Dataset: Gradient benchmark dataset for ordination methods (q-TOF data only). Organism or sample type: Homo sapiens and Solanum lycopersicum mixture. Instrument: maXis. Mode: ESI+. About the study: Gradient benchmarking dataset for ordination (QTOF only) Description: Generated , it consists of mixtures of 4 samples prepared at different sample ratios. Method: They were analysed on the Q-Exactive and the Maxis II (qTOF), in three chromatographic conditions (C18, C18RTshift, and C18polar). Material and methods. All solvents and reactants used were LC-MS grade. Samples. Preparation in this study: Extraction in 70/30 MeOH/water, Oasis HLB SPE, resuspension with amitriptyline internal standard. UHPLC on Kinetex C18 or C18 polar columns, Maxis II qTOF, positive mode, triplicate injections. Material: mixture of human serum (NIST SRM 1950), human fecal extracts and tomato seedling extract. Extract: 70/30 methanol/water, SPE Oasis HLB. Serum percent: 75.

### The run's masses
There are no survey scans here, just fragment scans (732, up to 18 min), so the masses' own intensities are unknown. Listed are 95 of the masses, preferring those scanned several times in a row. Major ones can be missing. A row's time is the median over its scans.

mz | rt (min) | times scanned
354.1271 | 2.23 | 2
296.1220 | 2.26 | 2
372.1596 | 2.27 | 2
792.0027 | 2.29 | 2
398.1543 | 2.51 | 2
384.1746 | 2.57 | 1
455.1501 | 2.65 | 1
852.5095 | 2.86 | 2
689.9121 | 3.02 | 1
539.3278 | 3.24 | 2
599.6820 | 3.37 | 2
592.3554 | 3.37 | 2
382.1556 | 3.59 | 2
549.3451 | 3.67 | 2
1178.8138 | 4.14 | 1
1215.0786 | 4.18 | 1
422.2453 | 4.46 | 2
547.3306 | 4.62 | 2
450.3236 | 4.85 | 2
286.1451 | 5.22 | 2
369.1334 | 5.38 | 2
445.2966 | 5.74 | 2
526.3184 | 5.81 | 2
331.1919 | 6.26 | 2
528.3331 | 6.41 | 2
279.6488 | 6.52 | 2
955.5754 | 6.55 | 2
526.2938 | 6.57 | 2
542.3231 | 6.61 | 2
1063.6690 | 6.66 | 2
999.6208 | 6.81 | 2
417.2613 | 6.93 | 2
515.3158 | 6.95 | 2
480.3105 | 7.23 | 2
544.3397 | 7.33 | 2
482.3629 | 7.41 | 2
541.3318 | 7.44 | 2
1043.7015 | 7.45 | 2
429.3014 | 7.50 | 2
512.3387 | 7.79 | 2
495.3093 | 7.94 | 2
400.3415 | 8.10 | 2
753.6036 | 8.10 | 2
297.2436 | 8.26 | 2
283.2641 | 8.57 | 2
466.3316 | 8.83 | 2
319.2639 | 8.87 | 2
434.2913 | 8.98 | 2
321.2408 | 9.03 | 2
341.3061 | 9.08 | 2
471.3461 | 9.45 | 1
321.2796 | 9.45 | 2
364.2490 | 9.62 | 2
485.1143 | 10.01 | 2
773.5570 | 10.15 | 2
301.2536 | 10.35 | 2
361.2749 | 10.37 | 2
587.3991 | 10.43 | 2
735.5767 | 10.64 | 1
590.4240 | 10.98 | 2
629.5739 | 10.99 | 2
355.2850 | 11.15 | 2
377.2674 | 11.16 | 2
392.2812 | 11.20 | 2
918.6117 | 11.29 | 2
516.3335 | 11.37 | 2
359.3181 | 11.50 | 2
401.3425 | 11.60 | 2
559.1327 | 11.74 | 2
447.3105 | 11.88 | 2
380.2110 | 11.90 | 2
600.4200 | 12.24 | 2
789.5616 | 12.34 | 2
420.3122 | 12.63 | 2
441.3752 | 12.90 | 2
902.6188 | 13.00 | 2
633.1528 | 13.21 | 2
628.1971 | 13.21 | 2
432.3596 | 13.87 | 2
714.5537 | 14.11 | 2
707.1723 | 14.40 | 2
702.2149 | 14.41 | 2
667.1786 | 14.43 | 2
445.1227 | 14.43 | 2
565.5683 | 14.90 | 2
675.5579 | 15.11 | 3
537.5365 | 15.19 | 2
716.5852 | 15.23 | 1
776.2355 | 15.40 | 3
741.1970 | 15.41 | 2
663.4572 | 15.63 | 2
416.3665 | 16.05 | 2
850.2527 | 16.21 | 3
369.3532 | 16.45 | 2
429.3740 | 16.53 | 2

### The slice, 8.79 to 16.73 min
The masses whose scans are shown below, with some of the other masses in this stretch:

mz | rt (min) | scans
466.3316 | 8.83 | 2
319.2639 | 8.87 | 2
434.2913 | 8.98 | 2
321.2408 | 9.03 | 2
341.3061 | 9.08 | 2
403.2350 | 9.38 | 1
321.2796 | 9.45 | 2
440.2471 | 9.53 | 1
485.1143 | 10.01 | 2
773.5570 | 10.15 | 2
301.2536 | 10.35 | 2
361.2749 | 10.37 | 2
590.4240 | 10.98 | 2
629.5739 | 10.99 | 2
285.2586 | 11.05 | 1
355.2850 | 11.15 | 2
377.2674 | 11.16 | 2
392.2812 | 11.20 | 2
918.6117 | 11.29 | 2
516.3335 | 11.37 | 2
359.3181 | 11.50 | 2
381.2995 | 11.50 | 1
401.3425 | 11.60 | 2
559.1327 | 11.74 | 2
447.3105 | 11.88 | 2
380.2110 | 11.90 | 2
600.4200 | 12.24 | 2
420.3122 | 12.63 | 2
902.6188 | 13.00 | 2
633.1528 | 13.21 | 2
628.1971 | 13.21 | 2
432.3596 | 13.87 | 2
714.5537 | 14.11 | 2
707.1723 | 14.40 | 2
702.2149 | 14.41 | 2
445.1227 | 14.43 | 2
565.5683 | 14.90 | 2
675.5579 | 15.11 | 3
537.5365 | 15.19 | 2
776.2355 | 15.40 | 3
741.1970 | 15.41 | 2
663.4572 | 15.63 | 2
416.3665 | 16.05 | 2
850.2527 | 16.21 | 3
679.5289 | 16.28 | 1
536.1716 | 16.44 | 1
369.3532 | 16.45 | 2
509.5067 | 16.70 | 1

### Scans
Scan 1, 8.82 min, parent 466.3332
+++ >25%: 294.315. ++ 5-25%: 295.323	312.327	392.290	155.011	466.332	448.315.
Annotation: Ion C23H49NO6P+, likely [M+H]+ of C23H48NO6P; structure open. Likely class: Glycerophospholipids.
Peak formulas, by exact mass: 155.011: C3H8O5P+; 294.315: C20H40N+; 312.327: C20H42NO+; 392.290: C20H43NO4P+ (C3H6O2 lost); 466.332: precursor
Possible structures for C23H48NO6P [M+H]+ (probability): CCCCCCCCC=CCCCCCCCCNCCOP(=O)(O)OCC(O)CO (in silico) 9%; not listed 91%

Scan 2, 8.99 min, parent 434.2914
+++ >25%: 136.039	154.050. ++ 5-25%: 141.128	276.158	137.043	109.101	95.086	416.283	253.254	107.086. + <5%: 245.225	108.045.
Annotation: Ion C25H40NO5+, likely [M+H]+ of C25H39NO5; structure open. Likely class: Benzene and substituted derivatives.
Peak formulas, by exact mass: 95.086: C7H11+; 107.086: C8H11+; 108.045: C6H6NO+; 109.101: C8H13+; 136.039: C7H6NO2+; 141.128: C9H17O+; 154.050: C7H8NO3+; 253.254: C17H33O+

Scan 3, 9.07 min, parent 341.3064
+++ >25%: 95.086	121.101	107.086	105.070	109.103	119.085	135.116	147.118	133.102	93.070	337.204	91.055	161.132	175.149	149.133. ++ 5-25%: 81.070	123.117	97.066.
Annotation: The ion is C21H41O3+.
Peak formulas, by exact mass: 81.070: C6H9+; 91.055: C7H7+; 93.070: C7H9+; 95.086: C7H11+; 97.066: C6H9O+; 105.070: C8H9+; 107.086: C8H11+; 119.085: C9H11+; 121.101: C9H13+; 123.117: C9H15+; 133.102: C10H13+; 135.116: C10H15+; 147.118: C11H15+; 149.133: C11H17+; 161.132: C12H17+; 175.149: C13H19+

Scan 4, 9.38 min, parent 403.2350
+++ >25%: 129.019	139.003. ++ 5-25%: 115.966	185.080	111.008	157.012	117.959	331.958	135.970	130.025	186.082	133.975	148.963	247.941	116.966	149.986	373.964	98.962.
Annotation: Ion C20H35O8+, likely [M+H]+ of C20H34O8; structure open. Likely class: Carboxylic acids and derivatives.
Peak formulas, by exact mass: 111.008: C5H3O3+; 129.019: C5H5O4+; 157.012: C6H5O5+; 185.080: C9H13O4+

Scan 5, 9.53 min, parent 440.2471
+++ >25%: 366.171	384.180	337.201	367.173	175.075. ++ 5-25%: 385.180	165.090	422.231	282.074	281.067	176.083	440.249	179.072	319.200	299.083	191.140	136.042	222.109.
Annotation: Formula candidates: C26H34NO5+, score 0.08.

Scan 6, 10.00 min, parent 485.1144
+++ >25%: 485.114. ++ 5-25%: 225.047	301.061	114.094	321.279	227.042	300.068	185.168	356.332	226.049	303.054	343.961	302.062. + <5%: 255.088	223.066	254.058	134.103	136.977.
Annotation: The ion is C23H21F3N2NaO3S+. Another ion of the same compound would help confirm this.
Peak formulas, by exact mass: 255.088: C16H12N2Na+; 485.114: precursor

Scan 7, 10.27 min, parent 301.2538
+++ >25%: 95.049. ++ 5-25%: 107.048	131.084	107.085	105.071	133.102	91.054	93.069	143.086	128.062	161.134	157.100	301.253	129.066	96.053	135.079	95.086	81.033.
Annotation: The ion is C21H33O+.
Peak formulas, by exact mass: 81.033: C5H5O+; 91.054: C7H7+; 95.049: C6H7O+; 95.086: C7H11+; 105.071: C8H9+; 107.085: C8H11+; 128.062: C10H8+•; 133.102: C10H13+; 143.086: C11H11+; 157.100: C12H13+; 301.253: precursor
Possible structures for C21H32O [M+H]+ (probability): 2-[(1E,8Z,11Z)-heptadeca-1,8,11-trienyl]furan, CCCCCC=CCC=CCCCCCC=Cc1ccco1 10%; not listed 90%

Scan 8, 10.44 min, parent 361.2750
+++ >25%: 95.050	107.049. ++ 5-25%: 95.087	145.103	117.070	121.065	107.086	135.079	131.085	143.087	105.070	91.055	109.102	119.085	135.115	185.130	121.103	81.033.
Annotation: The ion is C23H37O3+.
Peak formulas, by exact mass: 81.033: C5H5O+; 91.055: C7H7+; 95.050: C6H7O+; 105.070: C8H9+; 107.049: C7H7O+; 107.086: C8H11+; 109.102: C8H13+; 117.070: C9H9+; 119.085: C9H11+; 121.065: C8H9O+; 131.085: C10H11+

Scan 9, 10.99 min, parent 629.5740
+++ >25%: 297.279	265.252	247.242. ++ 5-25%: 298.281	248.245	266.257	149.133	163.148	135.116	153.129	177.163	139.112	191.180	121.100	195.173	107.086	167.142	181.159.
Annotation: The ion is C38H77O6+. Likely class: Fatty Acyls.
Peak formulas, by exact mass: 107.086: C8H11+; 121.100: C9H13+; 135.116: C10H15+; 139.112: C9H15O+; 149.133: C11H17+; 163.148: C12H19+; 167.142: C11H19O+; 177.163: C13H21+; 181.159: C12H21O+; 191.180: C14H23+; 195.173: C13H23O+; 247.242: C18H31+; 265.252: C18H33O+; 297.279: C19H37O2+

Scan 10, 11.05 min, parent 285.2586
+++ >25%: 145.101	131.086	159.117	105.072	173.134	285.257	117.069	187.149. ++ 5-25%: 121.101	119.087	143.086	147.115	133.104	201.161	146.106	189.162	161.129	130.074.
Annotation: The ion is C21H33+.
Peak formulas, by exact mass: 117.069: C9H9+; 119.087: C9H11+; 121.101: C9H13+; 131.086: C10H11+; 143.086: C11H11+; 145.101: C11H13+; 159.117: C12H15+; 173.134: C13H17+; 187.149: C14H19+ (C7H14 lost); 285.257: precursor

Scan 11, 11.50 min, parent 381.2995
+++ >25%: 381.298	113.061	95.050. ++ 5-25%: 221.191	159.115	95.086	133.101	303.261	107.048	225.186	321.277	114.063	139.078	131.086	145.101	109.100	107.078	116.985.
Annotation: Ion C21H42NaO4+, likely [M+Na]+ of C21H42O4; structure open. Likely class: Fatty Acyls. Another ion of the same compound would help confirm this.
Peak formulas, by exact mass: 95.050: C6H7O+; 95.086: C7H11+; 109.100: C8H13+; 113.061: C6H9O2+; 131.086: C10H11+; 133.101: C10H13+; 145.101: C11H13+; 225.186: C14H25O2+; 321.277: C19H38NaO2+ (C2H4O2 lost); 381.298: precursor

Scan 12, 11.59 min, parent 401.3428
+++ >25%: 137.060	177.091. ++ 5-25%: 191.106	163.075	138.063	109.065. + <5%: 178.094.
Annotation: The ion is C27H45O2+. Likely class: Prenol lipids.
Peak formulas, by exact mass: 109.065: C7H9O+; 137.060: C8H9O2+; 163.075: C10H11O2+; 177.091: C11H13O2+; 191.106: C12H15O2+

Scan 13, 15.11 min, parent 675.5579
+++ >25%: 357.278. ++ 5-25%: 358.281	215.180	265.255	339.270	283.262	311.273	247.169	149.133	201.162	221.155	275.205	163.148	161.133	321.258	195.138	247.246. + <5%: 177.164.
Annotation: The ion is C42H75O6+. Likely class: Steroids and steroid derivatives.
Peak formulas, by exact mass: 149.133: C11H17+; 161.133: C12H17+; 163.148: C12H19+; 177.164: C13H21+; 195.138: C12H19O2+; 215.180: C16H23+; 247.169: C16H23O2+; 283.262: C18H35O2+; 311.273: C23H35+; 321.258: C24H33+; 339.270: C24H35O+; 357.278: C24H37O2+

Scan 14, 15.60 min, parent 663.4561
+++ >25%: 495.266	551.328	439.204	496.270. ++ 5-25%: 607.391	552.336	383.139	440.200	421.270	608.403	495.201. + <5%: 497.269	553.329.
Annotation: C42H63O4P, seen as [M+H]+. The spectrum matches Tris(2,4-di-tert-butylphenyl)phosphate, CC(C)(C)c1ccc(OP(=O)(Oc2ccc(C(C)(C)C)cc2C(C)(C)C)Oc2ccc(C(C)(C)C)cc2C(C)(C)C)c(C(C)(C)C)c1 (MSI level 2). Compound class: Organic acids and derivatives > Organic phosphoric acids and derivatives.
Peak formulas, by exact mass: 383.139: C22H24O4P+; 439.204: C26H32O4P+; 495.266: C30H40O4P+; 551.328: C34H48O4P+; 552.336: C34H49O4P+•; 607.391: C38H56O4P+ (C4H8 lost)

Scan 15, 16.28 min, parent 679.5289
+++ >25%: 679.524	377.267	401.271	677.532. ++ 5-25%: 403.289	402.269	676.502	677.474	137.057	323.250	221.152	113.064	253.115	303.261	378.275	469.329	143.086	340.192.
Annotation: Fragments with one fitting formula: 143.086 C11H11+.

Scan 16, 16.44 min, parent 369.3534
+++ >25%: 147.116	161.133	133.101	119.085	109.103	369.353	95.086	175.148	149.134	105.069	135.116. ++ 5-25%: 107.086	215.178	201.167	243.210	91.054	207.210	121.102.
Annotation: The ion is C27H45+. Likely class: Steroids and steroid derivatives.
Peak formulas, by exact mass: 91.054: C7H7+; 95.086: C7H11+; 105.069: C8H9+; 107.086: C8H11+; 119.085: C9H11+; 121.102: C9H13+; 133.101: C10H13+; 135.116: C10H15+; 147.116: C11H15+; 161.133: C12H17+; 175.148: C13H19+; 207.210: C15H27+; 215.178: C16H23+; 243.210: C18H27+; 369.353: precursor

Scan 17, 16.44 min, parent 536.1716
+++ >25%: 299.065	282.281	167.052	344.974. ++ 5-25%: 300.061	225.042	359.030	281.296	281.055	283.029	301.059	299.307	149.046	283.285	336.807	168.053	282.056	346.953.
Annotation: Reads as siloxane background ion.

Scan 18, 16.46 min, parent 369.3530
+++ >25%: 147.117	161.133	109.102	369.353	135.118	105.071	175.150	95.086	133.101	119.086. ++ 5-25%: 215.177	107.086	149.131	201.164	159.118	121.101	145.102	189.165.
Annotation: The ion is C27H45+. Likely class: Steroids and steroid derivatives.
Peak formulas, by exact mass: 95.086: C7H11+; 105.071: C8H9+; 107.086: C8H11+; 109.102: C8H13+; 119.086: C9H11+; 121.101: C9H13+; 133.101: C10H13+; 135.118: C10H15+; 145.102: C11H13+; 147.117: C11H15+; 159.118: C12H15+; 161.133: C12H17+; 189.165: C14H21+; 201.164: C15H21+; 369.353: precursor

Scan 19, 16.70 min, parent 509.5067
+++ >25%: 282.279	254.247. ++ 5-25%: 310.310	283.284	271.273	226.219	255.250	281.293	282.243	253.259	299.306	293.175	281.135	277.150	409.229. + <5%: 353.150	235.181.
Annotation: Ion C32H65N2O2+, likely [M+H]+ of C32H64N2O2; structure open. Likely class: Fatty Acyls.
Peak formulas, by exact mass: 254.247: C16H32NO+; 271.273: C16H35N2O+; 282.243: C17H32NO2+; 282.279: C18H36NO+; 299.306: C18H39N2O+; 310.310: C20H40NO+
Possible structures for C32H64N2O2 [M+H]+ (probability): N-[2-(tetradecanoylamino)ethyl]hexadecanamide, CCCCCCCCCCCCCCCC(=O)NCCNC(=O)CCCCCCCCCCCCC 50%; not listed 50%

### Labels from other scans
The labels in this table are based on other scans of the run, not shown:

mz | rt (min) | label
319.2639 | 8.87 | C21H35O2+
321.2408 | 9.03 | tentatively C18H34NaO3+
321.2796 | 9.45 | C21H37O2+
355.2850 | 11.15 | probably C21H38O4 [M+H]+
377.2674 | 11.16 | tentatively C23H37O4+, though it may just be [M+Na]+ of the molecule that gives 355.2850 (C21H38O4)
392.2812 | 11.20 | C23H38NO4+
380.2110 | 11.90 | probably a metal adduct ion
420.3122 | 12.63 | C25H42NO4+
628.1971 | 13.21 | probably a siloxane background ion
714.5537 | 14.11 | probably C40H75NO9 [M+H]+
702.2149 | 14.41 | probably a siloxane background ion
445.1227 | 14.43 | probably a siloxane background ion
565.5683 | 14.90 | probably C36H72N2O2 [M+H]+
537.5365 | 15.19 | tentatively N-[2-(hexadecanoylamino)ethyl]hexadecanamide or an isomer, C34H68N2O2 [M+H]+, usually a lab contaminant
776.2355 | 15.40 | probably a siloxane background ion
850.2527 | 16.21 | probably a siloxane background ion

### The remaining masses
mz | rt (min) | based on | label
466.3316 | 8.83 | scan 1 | probably C23H48NO6P [M+H]+
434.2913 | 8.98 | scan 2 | probably C25H39NO5 [M+H]+
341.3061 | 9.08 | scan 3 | C21H41O3+
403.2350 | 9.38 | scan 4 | probably C20H34O8 [M+H]+
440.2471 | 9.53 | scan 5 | unlabelled
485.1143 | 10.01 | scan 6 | probably C23H21F3N2NaO3S+
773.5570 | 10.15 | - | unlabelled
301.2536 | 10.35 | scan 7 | C21H33O+
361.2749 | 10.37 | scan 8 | C23H37O3+
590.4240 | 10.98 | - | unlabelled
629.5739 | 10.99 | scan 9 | C38H77O6+
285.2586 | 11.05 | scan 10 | C21H33+
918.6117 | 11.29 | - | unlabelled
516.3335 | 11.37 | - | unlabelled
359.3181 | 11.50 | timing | probably [M+H]+ of the molecule that gives 381.2995 (C21H42O4)
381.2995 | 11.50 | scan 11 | probably C21H42O4 [M+Na]+
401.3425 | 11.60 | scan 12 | C27H45O2+
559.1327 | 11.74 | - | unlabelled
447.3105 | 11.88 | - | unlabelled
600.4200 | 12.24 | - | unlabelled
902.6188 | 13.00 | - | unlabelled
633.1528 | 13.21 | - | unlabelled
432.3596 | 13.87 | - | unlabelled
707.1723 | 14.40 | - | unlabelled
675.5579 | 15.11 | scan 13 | C42H75O6+
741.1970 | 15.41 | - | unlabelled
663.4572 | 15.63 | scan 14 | putatively Tris(2,4-di-tert-butylphenyl)phosphate, C42H63O4P [M+H]+, usually a lab contaminant
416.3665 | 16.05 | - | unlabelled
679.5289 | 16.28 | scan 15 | unlabelled
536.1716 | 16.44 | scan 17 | probably a siloxane background ion
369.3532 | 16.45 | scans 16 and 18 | C27H45+
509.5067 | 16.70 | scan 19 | probably C32H64N2O2 [M+H]+

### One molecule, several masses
- At 11.50 min, 2 masses probably come from one molecule, C21H42O4: 381.2995 [M+Na]+ and 359.3181 [M+H]+.